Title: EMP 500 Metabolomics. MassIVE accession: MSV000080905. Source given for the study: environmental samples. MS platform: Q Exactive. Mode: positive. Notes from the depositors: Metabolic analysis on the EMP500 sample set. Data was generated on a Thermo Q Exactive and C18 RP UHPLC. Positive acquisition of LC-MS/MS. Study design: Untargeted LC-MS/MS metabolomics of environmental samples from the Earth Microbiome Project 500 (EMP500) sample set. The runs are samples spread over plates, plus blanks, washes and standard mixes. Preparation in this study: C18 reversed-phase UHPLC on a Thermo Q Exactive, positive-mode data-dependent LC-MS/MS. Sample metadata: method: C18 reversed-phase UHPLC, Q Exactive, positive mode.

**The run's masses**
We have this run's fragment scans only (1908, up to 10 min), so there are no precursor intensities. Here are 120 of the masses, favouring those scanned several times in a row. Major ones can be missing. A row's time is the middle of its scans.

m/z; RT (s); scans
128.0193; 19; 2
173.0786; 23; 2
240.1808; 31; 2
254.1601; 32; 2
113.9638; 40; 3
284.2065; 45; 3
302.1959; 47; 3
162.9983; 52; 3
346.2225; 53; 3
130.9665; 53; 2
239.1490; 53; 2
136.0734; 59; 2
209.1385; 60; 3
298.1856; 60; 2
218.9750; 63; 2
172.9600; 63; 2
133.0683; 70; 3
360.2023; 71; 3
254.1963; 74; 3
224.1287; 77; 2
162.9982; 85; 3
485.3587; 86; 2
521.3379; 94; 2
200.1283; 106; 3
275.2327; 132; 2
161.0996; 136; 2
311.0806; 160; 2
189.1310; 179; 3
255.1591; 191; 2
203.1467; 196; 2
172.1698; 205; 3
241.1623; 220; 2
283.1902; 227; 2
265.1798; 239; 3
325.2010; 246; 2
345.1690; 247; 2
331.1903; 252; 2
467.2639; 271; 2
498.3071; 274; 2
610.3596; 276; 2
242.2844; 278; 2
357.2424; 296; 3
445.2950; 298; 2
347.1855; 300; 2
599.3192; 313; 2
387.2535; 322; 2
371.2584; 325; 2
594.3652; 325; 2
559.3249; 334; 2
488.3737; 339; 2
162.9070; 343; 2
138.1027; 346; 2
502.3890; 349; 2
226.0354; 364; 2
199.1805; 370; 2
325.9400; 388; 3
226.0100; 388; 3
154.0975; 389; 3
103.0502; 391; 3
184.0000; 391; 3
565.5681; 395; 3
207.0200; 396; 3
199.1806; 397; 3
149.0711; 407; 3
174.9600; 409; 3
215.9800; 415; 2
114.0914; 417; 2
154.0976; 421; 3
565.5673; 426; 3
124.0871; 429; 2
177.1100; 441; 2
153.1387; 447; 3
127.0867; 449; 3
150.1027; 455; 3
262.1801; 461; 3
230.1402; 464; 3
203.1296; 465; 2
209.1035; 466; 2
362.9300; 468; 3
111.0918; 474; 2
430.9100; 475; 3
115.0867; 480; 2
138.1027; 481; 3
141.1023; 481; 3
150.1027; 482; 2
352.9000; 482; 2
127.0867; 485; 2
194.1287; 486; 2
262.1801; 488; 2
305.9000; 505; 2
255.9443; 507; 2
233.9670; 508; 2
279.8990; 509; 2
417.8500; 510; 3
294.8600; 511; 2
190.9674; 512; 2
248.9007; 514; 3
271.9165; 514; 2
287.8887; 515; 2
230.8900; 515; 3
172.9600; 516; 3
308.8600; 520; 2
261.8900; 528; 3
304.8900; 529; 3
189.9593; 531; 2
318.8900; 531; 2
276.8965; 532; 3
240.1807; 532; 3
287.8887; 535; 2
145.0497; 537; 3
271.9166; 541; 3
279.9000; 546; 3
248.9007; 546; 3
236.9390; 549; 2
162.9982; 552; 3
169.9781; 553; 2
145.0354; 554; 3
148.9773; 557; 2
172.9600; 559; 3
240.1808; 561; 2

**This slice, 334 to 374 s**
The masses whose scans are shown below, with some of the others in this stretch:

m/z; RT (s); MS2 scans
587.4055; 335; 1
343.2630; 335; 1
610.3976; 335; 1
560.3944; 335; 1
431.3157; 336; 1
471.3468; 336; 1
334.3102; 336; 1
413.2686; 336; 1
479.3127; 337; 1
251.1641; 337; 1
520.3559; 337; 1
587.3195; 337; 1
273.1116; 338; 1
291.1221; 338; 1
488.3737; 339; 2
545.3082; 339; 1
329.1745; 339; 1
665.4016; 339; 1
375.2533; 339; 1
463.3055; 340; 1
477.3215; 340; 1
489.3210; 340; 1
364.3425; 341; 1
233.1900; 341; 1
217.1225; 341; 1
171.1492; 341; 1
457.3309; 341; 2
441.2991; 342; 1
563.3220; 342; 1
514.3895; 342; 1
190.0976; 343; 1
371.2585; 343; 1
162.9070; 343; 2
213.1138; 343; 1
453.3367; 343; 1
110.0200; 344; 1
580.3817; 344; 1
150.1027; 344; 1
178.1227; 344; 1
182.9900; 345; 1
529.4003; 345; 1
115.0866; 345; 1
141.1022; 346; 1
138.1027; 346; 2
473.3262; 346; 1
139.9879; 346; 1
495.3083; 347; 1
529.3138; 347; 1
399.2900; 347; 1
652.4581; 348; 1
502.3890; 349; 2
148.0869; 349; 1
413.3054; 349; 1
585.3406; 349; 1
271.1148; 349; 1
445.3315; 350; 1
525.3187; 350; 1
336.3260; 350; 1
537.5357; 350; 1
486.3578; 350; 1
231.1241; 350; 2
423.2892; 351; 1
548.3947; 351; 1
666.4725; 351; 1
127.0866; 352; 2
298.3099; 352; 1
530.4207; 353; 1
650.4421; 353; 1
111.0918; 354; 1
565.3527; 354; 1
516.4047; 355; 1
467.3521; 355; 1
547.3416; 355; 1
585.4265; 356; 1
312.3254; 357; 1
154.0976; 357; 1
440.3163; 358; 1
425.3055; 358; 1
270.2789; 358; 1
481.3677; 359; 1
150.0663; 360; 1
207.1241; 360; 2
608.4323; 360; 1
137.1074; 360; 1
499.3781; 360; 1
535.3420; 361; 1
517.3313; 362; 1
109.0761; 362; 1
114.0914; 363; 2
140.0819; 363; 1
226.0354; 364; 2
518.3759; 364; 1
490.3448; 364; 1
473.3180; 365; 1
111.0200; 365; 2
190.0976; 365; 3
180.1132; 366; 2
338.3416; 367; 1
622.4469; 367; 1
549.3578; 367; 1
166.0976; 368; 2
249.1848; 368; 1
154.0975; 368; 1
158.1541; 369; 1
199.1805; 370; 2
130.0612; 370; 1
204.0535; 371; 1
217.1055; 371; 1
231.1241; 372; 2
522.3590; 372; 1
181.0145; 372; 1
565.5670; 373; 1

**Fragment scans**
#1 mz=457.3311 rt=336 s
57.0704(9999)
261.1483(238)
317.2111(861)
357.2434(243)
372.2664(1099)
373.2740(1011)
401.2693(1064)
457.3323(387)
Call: Tentative formulas, best first: C29H45O4+, score 0.88. Under C29H45O4+: assigned product ions: 401.2693 C25H37O4+, 373.2740 C24H37O3+, 317.2111 C20H29O3+, 57.0704 C4H9+. Neutral losses: C4H8 to 401.2693.

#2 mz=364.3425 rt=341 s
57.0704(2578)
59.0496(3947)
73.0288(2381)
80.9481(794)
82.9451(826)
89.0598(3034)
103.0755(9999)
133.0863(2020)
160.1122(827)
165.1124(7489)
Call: Likely formula C20H42O4 ([M+NH4]+, ion C20H46NO4+). (p = 0.94). Likely class: Organooxygen compounds.
Candidates for C20H42O4 [M+NH4]+, with the chance of each: 1-[2-[2-(2-methoxyethoxy)ethoxy]ethoxy]tridecane, CCCCCCCCCCCCCOCCOCCOCCOC (49%); CCCCCCCCCCCC(C)OCCOCCOCCOC (in silico) (4%); other (47%)
Annotated peaks: 165.1124 C7H17O4+; 103.0755 C5H11O2+; 73.0288 C3H5O2+; 59.0496 C3H7O+; 57.0704 C4H9+

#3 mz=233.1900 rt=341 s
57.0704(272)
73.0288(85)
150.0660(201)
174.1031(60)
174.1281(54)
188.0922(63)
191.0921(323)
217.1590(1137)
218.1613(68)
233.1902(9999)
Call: Ion formula probably C16H25O+. (p = 0.60).
Annotated peaks: 233.1902 C16H25O+ (precursor); 217.1590 C15H21O+ loss of CH4; 57.0704 C4H9+

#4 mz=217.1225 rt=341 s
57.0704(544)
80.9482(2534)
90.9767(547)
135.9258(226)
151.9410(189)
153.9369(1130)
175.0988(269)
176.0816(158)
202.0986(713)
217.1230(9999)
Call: Ion formula probably C14H17O2+.

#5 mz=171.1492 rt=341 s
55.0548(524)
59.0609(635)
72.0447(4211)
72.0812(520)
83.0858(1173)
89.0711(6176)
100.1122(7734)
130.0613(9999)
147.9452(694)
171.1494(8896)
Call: Likely formula C9H18N2O ([M+H]+, ion C9H19N2O+). (p = 0.92).
Annotated peaks: 171.1494 C9H19N2O+ (precursor); 100.1122 C6H14N+ loss of C3H5NO; 89.0711 C3H9N2O+ loss of C6H10; 83.0858 C6H11+ loss of C3H8N2O; 72.0812 C4H10N+ loss of C5H9NO; 72.0447 C3H6NO+ loss of C6H13N; 59.0609 C2H7N2+; 55.0548 C4H7+

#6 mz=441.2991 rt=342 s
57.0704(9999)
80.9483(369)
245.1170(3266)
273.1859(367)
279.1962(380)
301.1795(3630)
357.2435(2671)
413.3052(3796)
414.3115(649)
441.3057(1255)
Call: Ion formula probably C28H41O4+. (p = 0.79).
Annotated peaks: 441.3057 C28H41O4+ (precursor); 413.3052 C27H41O3+ loss of CO; 357.2435 C23H33O3+ loss of C5H8O; 301.1795 C19H25O3+; 245.1170 C15H17O3+; 57.0704 C4H9+

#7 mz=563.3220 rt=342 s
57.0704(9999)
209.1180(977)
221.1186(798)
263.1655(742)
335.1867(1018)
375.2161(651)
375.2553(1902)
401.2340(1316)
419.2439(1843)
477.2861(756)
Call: Ion formula probably C31H47O9+. (p = 0.72).
Annotated peaks: 477.2861 C27H41O7+ loss of C4H6O2; 419.2439 C24H35O6+; 401.2340 C24H33O5+; 375.2553 C23H35O4+; 375.2161 C22H31O5+; 335.1867 C19H27O5+; 263.1655 C16H23O3+; 221.1186 C13H17O3+; 209.1180 C12H17O3+; 57.0704 C4H9+

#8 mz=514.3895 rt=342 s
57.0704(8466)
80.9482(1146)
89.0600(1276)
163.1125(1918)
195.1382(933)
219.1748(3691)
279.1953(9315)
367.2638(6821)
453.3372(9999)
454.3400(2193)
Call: Ion formula probably C32H52NO4+. (p = 0.57).
Annotated peaks: 453.3372 C30H45O3+ loss of C2H7NO; 367.2638 C25H35O2+; 279.1953 C17H27O3+; 219.1748 C15H23O+; 195.1382 C12H19O2+; 163.1125 C11H15O+; 57.0704 C4H9+

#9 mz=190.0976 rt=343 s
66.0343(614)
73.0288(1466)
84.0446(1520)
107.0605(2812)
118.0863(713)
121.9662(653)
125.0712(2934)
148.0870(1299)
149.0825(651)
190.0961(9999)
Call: Tentative formulas, best first: C10H12N3O+, score 0.91. If right, neutral C10H11N3O, [M+H]+. Under C10H12N3O+: fragments: 148.0870 C8H10N3+, 125.0712 C6H9N2O+, 107.0605 C6H7N2+, 84.0446 C4H6NO+, 66.0343 C4H4N+. Neutral losses: C2H2O to 148.0870.

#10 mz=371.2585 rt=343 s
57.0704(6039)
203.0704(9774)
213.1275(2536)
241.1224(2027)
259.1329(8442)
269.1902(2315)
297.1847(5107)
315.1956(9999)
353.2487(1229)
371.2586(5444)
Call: Composition C24H35O3+; not identified further. (p = 0.99).
Annotated peaks: 371.2586 C24H35O3+ (precursor); 353.2487 C24H33O2+ loss of H2O; 315.1956 C20H27O3+ loss of C4H8; 297.1847 C20H25O2+ loss of C4H10O; 269.1902 C19H25O+; 259.1329 C16H19O3+; 241.1224 C16H17O2+; 213.1275 C15H17O+; 203.0704 C12H11O3+; 57.0704 C4H9+

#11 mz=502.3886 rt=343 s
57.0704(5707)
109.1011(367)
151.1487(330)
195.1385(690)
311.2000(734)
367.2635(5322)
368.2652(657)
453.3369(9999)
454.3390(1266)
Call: Likely formula C31H48O4 ([M+NH4]+, ion C31H52NO4+). (p = 0.98).
Annotated peaks: 453.3369 C30H45O3+; 195.1385 C12H19O2+; 57.0704 C4H9+

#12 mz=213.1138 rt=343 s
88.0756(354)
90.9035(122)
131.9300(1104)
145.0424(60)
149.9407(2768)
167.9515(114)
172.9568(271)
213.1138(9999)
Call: Likely inorganic or metal-containing ion. (p = 0.80)

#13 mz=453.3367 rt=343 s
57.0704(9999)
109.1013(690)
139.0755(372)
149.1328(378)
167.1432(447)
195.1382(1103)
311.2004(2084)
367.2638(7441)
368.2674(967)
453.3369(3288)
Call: Composition C30H45O3+; not identified further. (p = 1.00).
Annotated peaks: 453.3369 C30H45O3+ (precursor); 367.2638 C25H35O2+ loss of C5H10O; 311.2004 C21H27O2+; 195.1382 C12H19O2+; 167.1432 C11H19O+; 109.1013 C8H13+; 57.0704 C4H9+

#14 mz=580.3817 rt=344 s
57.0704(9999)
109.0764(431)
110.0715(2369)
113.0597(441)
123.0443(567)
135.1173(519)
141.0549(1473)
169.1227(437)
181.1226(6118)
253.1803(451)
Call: Fragments with one fitting formula: 141.0549 C7H9O3+, 135.1173 C10H15+, 57.0704 C4H9+.

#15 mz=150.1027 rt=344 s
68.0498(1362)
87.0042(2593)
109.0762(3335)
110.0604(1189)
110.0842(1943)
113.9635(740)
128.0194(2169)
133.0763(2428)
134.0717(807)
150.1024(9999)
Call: Composition C8H12N3+; not identified further. A better scan would help confirm this. (p = 0.98).
Annotated peaks: 150.1024 C8H12N3+ (precursor); 134.0717 C7H8N3+ loss of CH4; 133.0763 C8H9N2+ loss of NH3; 109.0762 C6H9N2+ loss of C2H3N; 68.0498 C4H6N+ loss of C4H6N2

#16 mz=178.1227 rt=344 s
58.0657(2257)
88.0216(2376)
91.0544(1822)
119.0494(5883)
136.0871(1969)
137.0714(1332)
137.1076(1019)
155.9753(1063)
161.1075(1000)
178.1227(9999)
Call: Composition C11H16NO+; not identified further. (p = 1.00).
Candidates for C11H16NO [M]+, with the chance of each: trimethyl(phenacyl)azanium, C[N+](C)(C)CC(=O)c1ccccc1 (40%); (2-formylphenyl)methyl-trimethylazanium, C[N+](C)(C)Cc1ccccc1C=O (14%); (3-formylphenyl)methyl-trimethylazanium, C[N+](C)(C)Cc1cccc(C=O)c1 (10%); (4-formylphenyl)methyl-trimethylazanium, C[N+](C)(C)Cc1ccc(C=O)cc1 (3%); other (33%)
Annotated peaks: 178.1227 C11H16NO+ (precursor); 119.0494 C8H7O+ loss of C3H9N; 91.0544 C7H7+ loss of C4H9NO; 58.0657 C3H8N+

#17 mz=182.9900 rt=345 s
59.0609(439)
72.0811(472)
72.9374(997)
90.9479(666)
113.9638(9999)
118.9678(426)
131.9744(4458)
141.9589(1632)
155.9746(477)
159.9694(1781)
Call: Likely inorganic or metal-containing ion. (p = 0.80)

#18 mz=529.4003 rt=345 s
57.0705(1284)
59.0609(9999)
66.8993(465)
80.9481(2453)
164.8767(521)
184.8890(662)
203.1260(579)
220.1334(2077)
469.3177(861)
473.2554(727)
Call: Ion formula probably C32H53N2O4+. (p = 0.66).
Candidates for C32H53N2O4 [M]+, with the chance of each: Rocuronium, C=CC[N+]1(C2CC3C4CCC5CC(O)C(N6CCOCC6)CC5(C)C4CCC3(C)C2OC(C)=O)CCCC1 (11%); other (89%)
Annotated peaks: 220.1334 C13H18NO2+; 59.0609 C2H7N2+; 57.0705 C4H9+

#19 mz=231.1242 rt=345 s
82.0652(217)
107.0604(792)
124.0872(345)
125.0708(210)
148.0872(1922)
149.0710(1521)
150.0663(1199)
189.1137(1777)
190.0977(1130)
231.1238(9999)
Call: Composition C12H15N4O+; not identified further. (p = 0.97).
Annotated peaks: 231.1238 C12H15N4O+ (precursor); 190.0977 C10H12N3O+ loss of C2H3N; 189.1137 C10H13N4+ loss of C2H2O; 150.0663 C7H8N3O+ loss of C5H7N; 149.0710 C8H9N2O+ loss of C4H6N2; 148.0872 C8H10N3+ loss of C4H5NO; 125.0708 C6H9N2O+; 124.0872 C6H10N3+; 107.0604 C6H7N2+; 82.0652 C5H8N+

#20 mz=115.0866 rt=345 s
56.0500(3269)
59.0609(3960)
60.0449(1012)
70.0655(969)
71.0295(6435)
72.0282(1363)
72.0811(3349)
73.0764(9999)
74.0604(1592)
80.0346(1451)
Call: Likely formula C5H10N2O ([M+H]+, ion C5H11N2O+). (p = 0.89).
Candidates for C5H10N2O [M+H]+, with the chance of each: N-(1-aminopropylidene)acetamide, CCC(N)=NC(C)=O (6%); N-ethanimidoyl-N-methylacetamide, CC(=N)N(C)C(C)=O (5%); other (89%)
Annotated peaks: 74.0604 C3H8NO+ loss of C2H3N; 73.0764 C3H9N2+ loss of C2H2O; 72.0811 C4H10N+ loss of HNCO; 70.0655 C4H8N+ loss of CH3NO; 60.0449 C2H6NO+ loss of C3H5N; 59.0609 C2H7N2+ loss of C3H4O; 56.0500 C3H6N+ loss of C2H5NO

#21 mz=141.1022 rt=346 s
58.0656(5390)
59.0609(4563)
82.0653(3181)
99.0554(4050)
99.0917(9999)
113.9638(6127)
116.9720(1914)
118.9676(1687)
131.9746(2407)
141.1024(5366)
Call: Likely formula C7H12N2O ([M+H]+, ion C7H13N2O+). (p = 0.93).
Annotated peaks: 141.1024 C7H13N2O+ (precursor); 99.0917 C5H11N2+ loss of C2H2O; 99.0554 C4H7N2O+ loss of C3H6; 82.0653 C5H8N+ loss of C2H5NO; 59.0609 C2H7N2+ loss of C5H6O; 58.0656 C3H8N+ loss of C4H5NO

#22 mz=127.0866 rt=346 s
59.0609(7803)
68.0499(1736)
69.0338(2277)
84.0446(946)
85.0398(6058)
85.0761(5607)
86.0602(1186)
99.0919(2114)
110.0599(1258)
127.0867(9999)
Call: Composition C6H11N2O+; not identified further. (p = 1.00).
Annotated peaks: 127.0867 C6H11N2O+ (precursor); 110.0599 C6H8NO+ loss of NH3; 99.0919 C5H11N2+ loss of CO; 86.0602 C4H8NO+ loss of C2H3N; 85.0761 C4H9N2+ loss of C2H2O; 85.0398 C3H5N2O+ loss of C3H6; 84.0446 C4H6NO+ loss of C2H5N; 69.0338 C4H5O+ loss of C2H6N2; 68.0499 C4H6N+ loss of C2H5NO; 59.0609 C2H7N2+ loss of C4H4O

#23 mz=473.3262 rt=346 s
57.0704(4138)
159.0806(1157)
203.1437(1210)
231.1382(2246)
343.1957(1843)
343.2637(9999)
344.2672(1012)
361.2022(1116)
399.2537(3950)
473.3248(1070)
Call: Ion formula probably C29H45O5+. (p = 0.72).
Annotated peaks: 473.3248 C29H45O5+ (precursor); 399.2537 C25H35O4+ loss of C4H10O; 361.2022 C21H29O5+; 343.2637 C23H35O2+; 231.1382 C15H19O2+; 203.1437 C14H19O+; 159.0806 C11H11O+; 57.0704 C4H9+

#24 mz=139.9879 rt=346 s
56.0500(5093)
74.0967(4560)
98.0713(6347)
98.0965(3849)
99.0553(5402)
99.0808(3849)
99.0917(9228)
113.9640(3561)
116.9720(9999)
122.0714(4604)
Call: Not annotated.

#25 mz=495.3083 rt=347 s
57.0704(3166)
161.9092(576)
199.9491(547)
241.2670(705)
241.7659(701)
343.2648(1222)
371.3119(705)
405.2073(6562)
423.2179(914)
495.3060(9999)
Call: Ion formula probably C29H44NaO5+. Another ion of the same compound would help confirm this.

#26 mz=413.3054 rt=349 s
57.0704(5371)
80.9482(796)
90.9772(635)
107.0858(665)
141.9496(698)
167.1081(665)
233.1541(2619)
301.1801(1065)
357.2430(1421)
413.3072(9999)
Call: Composition C27H41O3+; not identified further. (p = 0.98).
Annotated peaks: 413.3072 C27H41O3+ (precursor); 357.2430 C23H33O3+ loss of C4H8; 301.1801 C19H25O3+; 233.1541 C15H21O2+; 107.0858 C8H11+; 57.0704 C4H9+

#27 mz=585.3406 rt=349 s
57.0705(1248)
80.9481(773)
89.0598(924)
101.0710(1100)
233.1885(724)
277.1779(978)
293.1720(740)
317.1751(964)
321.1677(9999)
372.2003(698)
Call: Fragments with one fitting formula: 101.0710 C4H9N2O+, 89.0598 C4H9O2+, 57.0705 C4H9+.

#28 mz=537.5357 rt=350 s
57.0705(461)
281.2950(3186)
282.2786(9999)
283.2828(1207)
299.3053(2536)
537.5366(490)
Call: Tentatively N-[2-(hexadecanoylamino)ethyl]hexadecanamide, CCCCCCCCCCCCCCCC(=O)NCCNC(=O)CCCCCCCCCCCCCCC or a related isomer (C34H68N2O2, [M+H]+). (p = 0.68). Likely class: Fatty Acyls.
Annotated peaks: 537.5366 C34H69N2O2+ (precursor); 299.3053 C18H39N2O+; 282.2786 C18H36NO+; 281.2950 C18H37N2+; 57.0705 C4H9+

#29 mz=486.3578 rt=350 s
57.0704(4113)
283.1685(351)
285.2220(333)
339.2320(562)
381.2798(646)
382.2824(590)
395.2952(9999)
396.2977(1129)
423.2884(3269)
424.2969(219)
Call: Likely formula C30H44O4 ([M+NH4]+, ion C30H48NO4+). (p = 0.74).
Annotated peaks: 423.2884 C28H39O3+; 395.2952 C27H39O2+ loss of C3H9NO2; 381.2798 C26H37O2+; 339.2320 C23H31O2+; 57.0704 C4H9+

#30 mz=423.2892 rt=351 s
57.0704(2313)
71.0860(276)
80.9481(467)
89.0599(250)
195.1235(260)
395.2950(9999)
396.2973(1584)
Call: Ion formula probably C28H39O3+. (p = 0.82).
Annotated peaks: 395.2950 C27H39O2+ loss of CO; 57.0704 C4H9+

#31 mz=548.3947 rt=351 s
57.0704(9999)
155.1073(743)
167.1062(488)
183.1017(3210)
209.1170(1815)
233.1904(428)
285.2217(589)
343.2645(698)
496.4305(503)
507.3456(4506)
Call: Fragments with one fitting formula: 155.1073 C9H15O2+, 57.0704 C4H9+.

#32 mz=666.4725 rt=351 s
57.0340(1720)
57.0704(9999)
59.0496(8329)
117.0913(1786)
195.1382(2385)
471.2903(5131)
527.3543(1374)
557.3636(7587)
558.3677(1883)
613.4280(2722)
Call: Ion formula probably C41H64NO6+. A better scan would help confirm this. (p = 0.62).
Annotated peaks: 613.4280 C41H57O4+ loss of 2 H2O + NH3; 195.1382 C12H19O2+; 117.0913 C6H13O2+; 59.0496 C3H7O+; 57.0704 C4H9+; 57.0340 C3H5O+

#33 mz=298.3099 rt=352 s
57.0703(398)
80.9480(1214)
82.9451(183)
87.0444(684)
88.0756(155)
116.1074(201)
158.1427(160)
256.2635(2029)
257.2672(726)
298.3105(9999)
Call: Composition C19H40NO+; not identified further. A better scan would help confirm this.

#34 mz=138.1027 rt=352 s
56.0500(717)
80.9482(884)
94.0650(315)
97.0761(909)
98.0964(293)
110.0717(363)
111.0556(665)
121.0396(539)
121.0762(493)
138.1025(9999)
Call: Ion formula probably C7H12N3+. (p = 0.80).
Annotated peaks: 138.1025 C7H12N3+ (precursor); 121.0762 C7H9N2+ loss of NH3; 110.0717 C5H8N3+ loss of C2H4; 98.0964 C6H12N+ loss of CN2; 97.0761 C5H9N2+ loss of C2H3N; 94.0650 C6H8N+ loss of CH4N2; 56.0500 C3H6N+ loss of C4H6N2

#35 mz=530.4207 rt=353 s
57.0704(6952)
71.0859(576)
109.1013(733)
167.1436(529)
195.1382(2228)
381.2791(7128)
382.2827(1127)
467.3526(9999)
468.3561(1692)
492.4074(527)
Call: Likely formula C33H52O4 ([M+NH4]+, ion C33H56NO4+). (p = 0.88).
Annotated peaks: 492.4074 C30H54NO4+ loss of C3H2; 467.3526 C31H47O3+; 195.1382 C12H19O2+; 167.1436 C11H19O+; 109.1013 C8H13+; 71.0859 C5H11+; 57.0704 C4H9+

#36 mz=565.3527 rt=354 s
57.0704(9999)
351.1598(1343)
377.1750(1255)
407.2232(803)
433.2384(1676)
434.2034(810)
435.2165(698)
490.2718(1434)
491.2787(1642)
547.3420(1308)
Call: The ion is best explained as C35H49O6+.
Annotated peaks: 547.3420 C35H47O5+ loss of H2O; 491.2787 C31H39O5+ loss of C4H10O; 490.2718 C31H38O5+•; 435.2165 C27H31O5+; 433.2384 C28H33O4+; 407.2232 C26H31O4+; 377.1750 C24H25O4+; 351.1598 C22H23O4+; 57.0704 C4H9+

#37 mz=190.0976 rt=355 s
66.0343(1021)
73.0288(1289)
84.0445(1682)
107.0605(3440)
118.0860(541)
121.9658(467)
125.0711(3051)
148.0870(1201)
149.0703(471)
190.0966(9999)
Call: Composition C10H12N3O+; not identified further. (p = 0.99).
Annotated peaks: 190.0966 C10H12N3O+ (precursor); 149.0703 C8H9N2O+ loss of C2H3N; 148.0870 C8H10N3+ loss of C2H2O; 125.0711 C6H9N2O+ loss of C4H3N; 107.0605 C6H7N2+ loss of C4H5NO; 84.0445 C4H6NO+; 66.0343 C4H4N+

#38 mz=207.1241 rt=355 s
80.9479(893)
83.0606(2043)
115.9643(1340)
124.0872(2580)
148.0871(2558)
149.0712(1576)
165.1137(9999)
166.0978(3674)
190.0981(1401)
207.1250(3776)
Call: Composition C10H15N4O+; not identified further. (p = 1.00).
Annotated peaks: 207.1250 C10H15N4O+ (precursor); 190.0981 C10H12N3O+ loss of NH3; 166.0978 C8H12N3O+ loss of C2H3N; 165.1137 C8H13N4+ loss of C2H2O; 149.0712 C8H9N2O+ loss of C2H6N2; 148.0871 C8H10N3+ loss of C2H5NO; 124.0872 C6H10N3+ loss of C4H5NO; 83.0606 C4H7N2+

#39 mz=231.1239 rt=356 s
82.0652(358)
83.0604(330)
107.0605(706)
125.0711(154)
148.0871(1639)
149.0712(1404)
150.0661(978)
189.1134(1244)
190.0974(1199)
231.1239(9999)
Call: Composition C12H15N4O+; not identified further. (p = 1.00).
Annotated peaks: 231.1239 C12H15N4O+ (precursor); 190.0974 C10H12N3O+ loss of C2H3N; 189.1134 C10H13N4+ loss of C2H2O; 150.0661 C7H8N3O+ loss of C5H7N; 149.0712 C8H9N2O+ loss of C4H6N2; 148.0871 C8H10N3+ loss of C4H5NO; 125.0711 C6H9N2O+; 107.0605 C6H7N2+; 83.0604 C4H7N2+; 82.0652 C5H8N+

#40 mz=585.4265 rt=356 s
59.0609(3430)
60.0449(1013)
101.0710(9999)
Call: Tentative formulas, best first: C35H57N2O5+, score 0.29. Fragments with one fitting formula: 101.0710 C4H9N2O+, 60.0449 C2H6NO+, 59.0609 C2H7N2+.

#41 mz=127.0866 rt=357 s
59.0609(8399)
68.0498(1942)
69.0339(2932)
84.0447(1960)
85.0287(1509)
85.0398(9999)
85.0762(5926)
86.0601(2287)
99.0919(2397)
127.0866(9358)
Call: Likely formula C6H10N2O ([M+H]+, ion C6H11N2O+). (p = 0.90).
Candidates for C6H10N2O [M+H]+, with the chance of each: 2,4-dimethyl-4,5-dihydro-1H-pyrimidin-6-one, CC1=NC(C)CC(=O)N1 (27%); 2-methyl-1,4,5,6-tetrahydro-1,3-diazepin-7-one, CC1=NCCCC(=O)N1 (6%); other (67%)
Annotated peaks: 127.0866 C6H11N2O+ (precursor); 99.0919 C5H11N2+ loss of CO; 86.0601 C4H8NO+ loss of C2H3N; 85.0762 C4H9N2+ loss of C2H2O; 85.0398 C3H5N2O+ loss of C3H6; 84.0447 C4H6NO+ loss of C2H5N; 69.0339 C4H5O+ loss of C2H6N2; 68.0498 C4H6N+ loss of C2H5NO; 59.0609 C2H7N2+ loss of C4H4O

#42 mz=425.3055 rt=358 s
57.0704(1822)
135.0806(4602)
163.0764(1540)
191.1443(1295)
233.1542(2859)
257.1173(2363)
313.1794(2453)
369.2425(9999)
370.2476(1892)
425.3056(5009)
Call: Composition C28H41O3+; not identified further. (p = 0.99).
Annotated peaks: 425.3056 C28H41O3+ (precursor); 369.2425 C24H33O3+ loss of C4H8; 313.1794 C20H25O3+; 257.1173 C16H17O3+; 233.1542 C15H21O2+; 191.1443 C13H19O+; 163.0764 C10H11O2+; 135.0806 C9H11O+; 57.0704 C4H9+

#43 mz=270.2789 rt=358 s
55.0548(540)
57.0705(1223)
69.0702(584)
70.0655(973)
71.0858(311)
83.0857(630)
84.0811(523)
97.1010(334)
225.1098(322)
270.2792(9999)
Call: Composition C17H36NO+; not identified further. (p = 1.00).
Annotated peaks: 270.2792 C17H36NO+ (precursor); 97.1010 C7H13+; 84.0811 C5H10N+; 83.0857 C6H11+; 71.0858 C5H11+; 70.0655 C4H8N+; 69.0702 C5H9+; 57.0705 C4H9+; 55.0548 C4H7+

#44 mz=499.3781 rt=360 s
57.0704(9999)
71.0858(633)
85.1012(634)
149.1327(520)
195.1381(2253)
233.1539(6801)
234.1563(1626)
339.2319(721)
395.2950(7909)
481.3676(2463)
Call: Composition C32H51O4+; not identified further. (p = 0.97).
Annotated peaks: 481.3676 C32H49O3+ loss of H2O; 395.2950 C27H39O2+; 339.2319 C23H31O2+; 233.1539 C15H21O2+; 195.1381 C12H19O2+; 149.1327 C11H17+; 85.1012 C6H13+; 71.0858 C5H11+; 57.0704 C4H9+

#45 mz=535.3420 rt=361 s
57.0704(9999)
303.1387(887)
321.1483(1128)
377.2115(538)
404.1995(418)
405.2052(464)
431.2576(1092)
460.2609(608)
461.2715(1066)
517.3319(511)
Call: Precursor ion composition C34H47O5+; no structure assigned.
Annotated peaks: 517.3319 C34H45O4+ loss of H2O; 461.2715 C30H37O4+ loss of C4H10O; 431.2576 C29H35O3+; 405.2052 C26H29O4+; 377.2115 C25H29O3+; 321.1483 C21H21O3+; 303.1387 C21H19O2+; 57.0704 C4H9+

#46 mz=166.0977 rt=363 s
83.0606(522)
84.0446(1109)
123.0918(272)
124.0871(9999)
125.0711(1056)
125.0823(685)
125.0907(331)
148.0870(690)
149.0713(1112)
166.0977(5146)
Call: Composition C8H12N3O+; not identified further. (p = 0.99).
Annotated peaks: 166.0977 C8H12N3O+ (precursor); 149.0713 C8H9N2O+ loss of NH3; 148.0870 C8H10N3+ loss of H2O; 125.0711 C6H9N2O+ loss of C2H3N; 124.0871 C6H10N3+ loss of C2H2O; 84.0446 C4H6NO+ loss of C4H6N2; 83.0606 C4H7N2+ loss of C4H5NO

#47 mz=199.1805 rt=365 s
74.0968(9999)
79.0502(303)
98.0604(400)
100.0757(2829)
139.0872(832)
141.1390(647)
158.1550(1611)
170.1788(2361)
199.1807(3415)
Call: Likely formula C11H22N2O ([M+H]+, ion C11H23N2O+). (p = 0.85).
Candidates for C11H22N2O [M+H]+, with the chance of each: 3-cyclohexyl-1,1-diethylurea, CCN(CC)C(=O)NC1CCCCC1 (36%); other (64%)
Annotated peaks: 199.1807 C11H23N2O+ (precursor); 158.1550 C9H20NO+ loss of C2H3N; 141.1390 C8H17N2+ loss of C3H6O; 100.0757 C5H10NO+ loss of C6H13N; 98.0604 C5H8NO+; 74.0968 C4H12N+

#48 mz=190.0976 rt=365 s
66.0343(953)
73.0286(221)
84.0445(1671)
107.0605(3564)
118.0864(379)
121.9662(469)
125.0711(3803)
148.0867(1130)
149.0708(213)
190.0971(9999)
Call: Composition C10H12N3O+; not identified further. (p = 0.99).
Annotated peaks: 190.0971 C10H12N3O+ (precursor); 149.0708 C8H9N2O+ loss of C2H3N; 148.0867 C8H10N3+ loss of C2H2O; 125.0711 C6H9N2O+ loss of C4H3N; 107.0605 C6H7N2+ loss of C4H5NO; 84.0445 C4H6NO+; 66.0343 C4H4N+

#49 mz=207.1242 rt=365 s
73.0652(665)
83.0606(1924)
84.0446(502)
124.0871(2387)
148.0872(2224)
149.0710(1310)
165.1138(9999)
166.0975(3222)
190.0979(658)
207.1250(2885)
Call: Composition C10H15N4O+; not identified further. (p = 1.00).
Annotated peaks: 207.1250 C10H15N4O+ (precursor); 190.0979 C10H12N3O+ loss of NH3; 166.0975 C8H12N3O+ loss of C2H3N; 165.1138 C8H13N4+ loss of C2H2O; 149.0710 C8H9N2O+ loss of C2H6N2; 148.0872 C8H10N3+ loss of C2H5NO; 124.0871 C6H10N3+ loss of C4H5NO; 84.0446 C4H6NO+; 83.0606 C4H7N2+; 73.0652 C4H9O+

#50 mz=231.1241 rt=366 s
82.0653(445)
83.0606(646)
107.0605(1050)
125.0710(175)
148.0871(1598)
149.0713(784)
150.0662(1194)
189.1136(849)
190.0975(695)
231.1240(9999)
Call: Composition C12H15N4O+; not identified further. (p = 1.00).
Annotated peaks: 231.1240 C12H15N4O+ (precursor); 190.0975 C10H12N3O+ loss of C2H3N; 189.1136 C10H13N4+ loss of C2H2O; 150.0662 C7H8N3O+ loss of C5H7N; 149.0713 C8H9N2O+ loss of C4H6N2; 148.0871 C8H10N3+ loss of C4H5NO; 125.0710 C6H9N2O+; 107.0605 C6H7N2+; 83.0606 C4H7N2+; 82.0653 C5H8N+

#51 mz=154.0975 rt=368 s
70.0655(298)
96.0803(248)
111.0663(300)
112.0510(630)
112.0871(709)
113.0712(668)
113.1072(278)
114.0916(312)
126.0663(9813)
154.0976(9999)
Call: Composition C7H12N3O+; not identified further. (p = 1.00).
Annotated peaks: 154.0976 C7H12N3O+ (precursor); 126.0663 C5H8N3O+ loss of C2H4; 113.0712 C5H9N2O+ loss of C2H3N; 112.0871 C5H10N3+ loss of C2H2O; 112.0510 C4H6N3O+ loss of C3H6

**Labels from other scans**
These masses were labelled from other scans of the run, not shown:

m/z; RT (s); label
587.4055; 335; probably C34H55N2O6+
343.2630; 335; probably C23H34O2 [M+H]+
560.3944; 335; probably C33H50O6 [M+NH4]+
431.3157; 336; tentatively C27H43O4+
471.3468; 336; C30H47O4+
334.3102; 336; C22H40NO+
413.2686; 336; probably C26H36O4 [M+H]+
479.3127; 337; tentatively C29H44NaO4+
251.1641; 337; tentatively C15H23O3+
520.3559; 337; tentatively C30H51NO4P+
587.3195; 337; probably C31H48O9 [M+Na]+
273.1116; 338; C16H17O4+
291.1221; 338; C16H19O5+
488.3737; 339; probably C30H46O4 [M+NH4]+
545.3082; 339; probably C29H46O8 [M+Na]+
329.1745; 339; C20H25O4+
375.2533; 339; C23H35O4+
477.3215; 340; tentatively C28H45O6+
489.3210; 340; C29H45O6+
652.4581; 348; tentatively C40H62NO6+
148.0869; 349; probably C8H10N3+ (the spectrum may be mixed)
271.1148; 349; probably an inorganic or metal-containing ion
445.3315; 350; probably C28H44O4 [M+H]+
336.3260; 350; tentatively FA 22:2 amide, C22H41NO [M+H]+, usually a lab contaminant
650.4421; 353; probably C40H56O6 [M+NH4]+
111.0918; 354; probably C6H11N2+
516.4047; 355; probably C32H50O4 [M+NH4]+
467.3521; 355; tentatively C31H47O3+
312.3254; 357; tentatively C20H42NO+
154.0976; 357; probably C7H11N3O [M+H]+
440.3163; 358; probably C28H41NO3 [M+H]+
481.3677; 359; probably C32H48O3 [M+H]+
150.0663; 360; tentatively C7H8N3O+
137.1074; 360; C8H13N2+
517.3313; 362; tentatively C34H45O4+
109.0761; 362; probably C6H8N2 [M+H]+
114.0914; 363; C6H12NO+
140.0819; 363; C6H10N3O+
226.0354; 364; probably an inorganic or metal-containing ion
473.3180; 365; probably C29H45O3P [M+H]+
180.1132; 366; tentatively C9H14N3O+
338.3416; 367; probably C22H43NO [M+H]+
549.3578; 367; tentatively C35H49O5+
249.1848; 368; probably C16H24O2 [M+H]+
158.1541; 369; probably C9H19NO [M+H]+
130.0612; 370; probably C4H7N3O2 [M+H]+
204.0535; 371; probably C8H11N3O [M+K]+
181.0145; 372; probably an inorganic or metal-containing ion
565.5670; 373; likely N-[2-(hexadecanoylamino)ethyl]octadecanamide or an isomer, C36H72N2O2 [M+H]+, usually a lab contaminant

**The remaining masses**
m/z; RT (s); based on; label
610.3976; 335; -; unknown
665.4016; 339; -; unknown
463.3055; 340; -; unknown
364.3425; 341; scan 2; probably C20H42O4 [M+NH4]+
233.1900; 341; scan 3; tentatively C16H25O+
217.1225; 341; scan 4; tentatively C14H17O2+
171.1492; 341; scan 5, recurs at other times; probably C9H18N2O [M+H]+ (perhaps background, or a peak's tail)
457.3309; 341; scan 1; unknown
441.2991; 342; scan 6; tentatively C28H41O4+
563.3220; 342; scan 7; tentatively C31H47O9+
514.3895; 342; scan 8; tentatively C32H52NO4+
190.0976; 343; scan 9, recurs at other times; unknown (perhaps background, or a peak's tail)
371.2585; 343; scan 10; C24H35O3+
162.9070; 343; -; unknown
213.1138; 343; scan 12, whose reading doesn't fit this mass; unknown
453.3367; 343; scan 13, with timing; probably [M+H-H2O]+ of the molecule that gives 488.3737 (C30H46O4)
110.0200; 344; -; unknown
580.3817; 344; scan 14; unknown
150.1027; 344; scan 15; probably C8H12N3+
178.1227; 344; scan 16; C11H16NO+
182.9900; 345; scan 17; probably an inorganic or metal-containing ion
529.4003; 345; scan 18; tentatively C32H53N2O4+
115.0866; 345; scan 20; probably C5H10N2O [M+H]+
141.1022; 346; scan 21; probably C7H12N2O [M+H]+
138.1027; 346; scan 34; tentatively C7H12N3+
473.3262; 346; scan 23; tentatively C29H45O5+
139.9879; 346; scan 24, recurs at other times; unknown (perhaps background, or a peak's tail)
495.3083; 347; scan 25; tentatively C29H44NaO5+
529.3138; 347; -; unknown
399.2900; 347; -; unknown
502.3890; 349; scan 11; probably C31H48O4 [M+NH4]+
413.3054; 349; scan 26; C27H41O3+
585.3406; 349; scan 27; unknown
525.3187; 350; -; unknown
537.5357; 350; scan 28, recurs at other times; tentatively N-[2-(hexadecanoylamino)ethyl]hexadecanamide or an isomer, C34H68N2O2 [M+H]+, usually a lab contaminant (perhaps background, or a peak's tail)
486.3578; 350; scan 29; probably C30H44O4 [M+NH4]+
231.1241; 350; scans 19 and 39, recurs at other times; C12H15N4O+ (perhaps background, or a peak's tail)
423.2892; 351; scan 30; tentatively C28H39O3+
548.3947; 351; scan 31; unknown
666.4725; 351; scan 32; tentatively C41H64NO6+
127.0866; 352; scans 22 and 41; probably C6H10N2O [M+H]+
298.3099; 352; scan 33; probably C19H40NO+
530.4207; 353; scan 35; probably C33H52O4 [M+NH4]+
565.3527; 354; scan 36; C35H49O6+
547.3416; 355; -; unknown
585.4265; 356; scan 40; unknown
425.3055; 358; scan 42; C28H41O3+
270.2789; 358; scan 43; C17H36NO+
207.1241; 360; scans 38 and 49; C10H15N4O+
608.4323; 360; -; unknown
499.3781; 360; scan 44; C32H51O4+
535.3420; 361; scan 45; C34H47O5+
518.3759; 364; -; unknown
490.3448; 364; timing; probably [M+NH4]+ of the molecule that gives 473.3180 (C29H45O3P)
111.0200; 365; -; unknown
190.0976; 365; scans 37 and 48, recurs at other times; C10H12N3O+ (perhaps background, or a peak's tail)
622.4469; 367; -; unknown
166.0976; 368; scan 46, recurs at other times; C8H12N3O+ (perhaps background, or a peak's tail)
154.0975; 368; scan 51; C7H12N3O+
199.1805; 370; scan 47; probably C11H22N2O [M+H]+
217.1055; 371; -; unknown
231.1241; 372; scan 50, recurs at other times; C12H15N4O+ (perhaps background, or a peak's tail)
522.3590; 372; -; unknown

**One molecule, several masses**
- At 339 s, 2 masses probably come from one molecule, C30H46O4: 488.3737 [M+NH4]+ and 453.3367 [M+H-H2O]+.
- At 365 s, 2 masses probably come from one molecule, C29H45O3P: 473.3180 [M+H]+ and 490.3448 [M+NH4]+.